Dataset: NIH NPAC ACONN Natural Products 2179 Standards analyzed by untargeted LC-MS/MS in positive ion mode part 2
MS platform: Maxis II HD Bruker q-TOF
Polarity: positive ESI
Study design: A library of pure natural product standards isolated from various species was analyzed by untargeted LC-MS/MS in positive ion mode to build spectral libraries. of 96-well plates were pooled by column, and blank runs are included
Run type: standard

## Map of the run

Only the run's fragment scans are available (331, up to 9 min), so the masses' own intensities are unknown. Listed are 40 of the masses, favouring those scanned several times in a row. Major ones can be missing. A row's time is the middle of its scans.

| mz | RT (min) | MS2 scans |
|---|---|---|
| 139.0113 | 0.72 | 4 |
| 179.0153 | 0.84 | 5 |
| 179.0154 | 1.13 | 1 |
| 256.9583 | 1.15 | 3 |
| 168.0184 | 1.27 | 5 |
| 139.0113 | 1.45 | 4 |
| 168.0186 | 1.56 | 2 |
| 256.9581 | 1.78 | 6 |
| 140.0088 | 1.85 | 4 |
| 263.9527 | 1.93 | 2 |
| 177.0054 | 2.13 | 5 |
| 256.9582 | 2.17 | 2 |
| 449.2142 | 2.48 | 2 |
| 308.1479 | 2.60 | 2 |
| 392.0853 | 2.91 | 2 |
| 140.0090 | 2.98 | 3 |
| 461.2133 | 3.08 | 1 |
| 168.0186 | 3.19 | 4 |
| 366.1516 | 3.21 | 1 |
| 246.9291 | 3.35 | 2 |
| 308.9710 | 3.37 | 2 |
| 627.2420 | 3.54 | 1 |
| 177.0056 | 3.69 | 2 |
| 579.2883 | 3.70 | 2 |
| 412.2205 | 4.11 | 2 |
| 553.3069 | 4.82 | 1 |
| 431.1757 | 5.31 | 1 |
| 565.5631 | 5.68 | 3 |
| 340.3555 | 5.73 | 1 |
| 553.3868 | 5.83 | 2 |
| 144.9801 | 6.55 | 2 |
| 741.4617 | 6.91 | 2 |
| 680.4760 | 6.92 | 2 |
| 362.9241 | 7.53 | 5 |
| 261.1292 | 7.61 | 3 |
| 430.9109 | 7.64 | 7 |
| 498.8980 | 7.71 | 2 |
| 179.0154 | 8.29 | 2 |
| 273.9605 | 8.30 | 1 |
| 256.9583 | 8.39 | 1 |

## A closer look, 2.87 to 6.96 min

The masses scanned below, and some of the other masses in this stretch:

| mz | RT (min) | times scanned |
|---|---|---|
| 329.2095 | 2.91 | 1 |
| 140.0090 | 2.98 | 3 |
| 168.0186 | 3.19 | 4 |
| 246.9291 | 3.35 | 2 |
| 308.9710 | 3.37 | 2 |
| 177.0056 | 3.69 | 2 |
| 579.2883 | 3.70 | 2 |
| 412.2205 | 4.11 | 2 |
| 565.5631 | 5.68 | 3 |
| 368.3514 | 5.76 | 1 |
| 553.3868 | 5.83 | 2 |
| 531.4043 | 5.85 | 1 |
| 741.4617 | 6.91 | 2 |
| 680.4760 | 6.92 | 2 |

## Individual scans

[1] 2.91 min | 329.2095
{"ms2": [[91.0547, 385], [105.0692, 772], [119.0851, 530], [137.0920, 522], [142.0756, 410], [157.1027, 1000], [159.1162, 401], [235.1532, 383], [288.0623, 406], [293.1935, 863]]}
Composition C21H29O3+; not identified further. (p = 0.94).
Structure candidates for C21H30O4 [M+H-H2O]+, most likely first: 32% CC(=O)C1=CCC2C3CC=C4CC(O)CC(O)C4(C)C3C(O)CC12C; 68% something else

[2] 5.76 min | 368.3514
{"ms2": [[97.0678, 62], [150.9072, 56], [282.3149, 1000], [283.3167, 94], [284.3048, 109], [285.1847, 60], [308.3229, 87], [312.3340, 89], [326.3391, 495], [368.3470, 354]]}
Composition C23H46NO2+; not identified further. (p = 0.99)

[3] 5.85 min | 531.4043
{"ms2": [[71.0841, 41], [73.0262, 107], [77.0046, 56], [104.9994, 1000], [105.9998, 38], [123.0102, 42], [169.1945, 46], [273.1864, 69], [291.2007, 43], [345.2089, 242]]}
Likely formula C30H58O5S ([M+H]+, ion C30H59O5S+). (p = 0.98).
Structure candidates for C30H58O5S [M+H]+, most likely first: 44% Didodecyl 3,3'-sulphinylbispropionate, CCCCCCCCCCCCOC(=O)CC[S+]([O-])CCC(=O)OCCCCCCCCCCCC; 4% CCCCCCCCCCCCOC(=O)CCSCCC(=O)OCCCCCCC(O)CCCCC; 3% CCCCCCCCCCCCOC(=O)CCSCC(O)C(=O)OCCCCCCCCCCCC; 3% CCCCCCCCCCCCOC(=O)CCSCCC(=O)OCCCCCCCCCCCCO (in silico); 46% something else

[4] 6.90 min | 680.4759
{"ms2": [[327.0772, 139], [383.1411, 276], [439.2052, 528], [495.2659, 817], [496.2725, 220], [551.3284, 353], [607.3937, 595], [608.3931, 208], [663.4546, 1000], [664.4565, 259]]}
Composition C42H67NO4P+; not identified further. (p = 0.94)

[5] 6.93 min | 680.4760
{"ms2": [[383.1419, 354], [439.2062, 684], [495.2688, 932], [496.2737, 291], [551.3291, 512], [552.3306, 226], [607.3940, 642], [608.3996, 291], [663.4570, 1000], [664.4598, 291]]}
Composition C42H67NO4P+; not identified further. (p = 0.94)

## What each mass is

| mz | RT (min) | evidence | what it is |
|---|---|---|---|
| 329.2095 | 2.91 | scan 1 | C21H29O3+ |
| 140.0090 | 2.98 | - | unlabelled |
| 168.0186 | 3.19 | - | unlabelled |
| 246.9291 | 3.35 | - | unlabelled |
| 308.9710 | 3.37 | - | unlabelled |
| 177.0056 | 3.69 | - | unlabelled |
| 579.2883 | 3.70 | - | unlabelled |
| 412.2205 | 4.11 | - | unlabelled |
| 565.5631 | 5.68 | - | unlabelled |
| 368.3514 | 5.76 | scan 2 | C23H46NO2+ |
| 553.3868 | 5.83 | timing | probably [M+Na]+ of the molecule that gives 531.4043 (C30H58O5S) |
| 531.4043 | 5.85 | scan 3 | probably C30H58O5S [M+H]+ |
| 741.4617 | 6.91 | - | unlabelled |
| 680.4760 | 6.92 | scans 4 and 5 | C42H67NO4P+ |

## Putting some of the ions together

- At 5.85 min, 2 masses probably come from one molecule, C30H58O5S: 531.4043 [M+H]+ and 553.3868 [M+Na]+.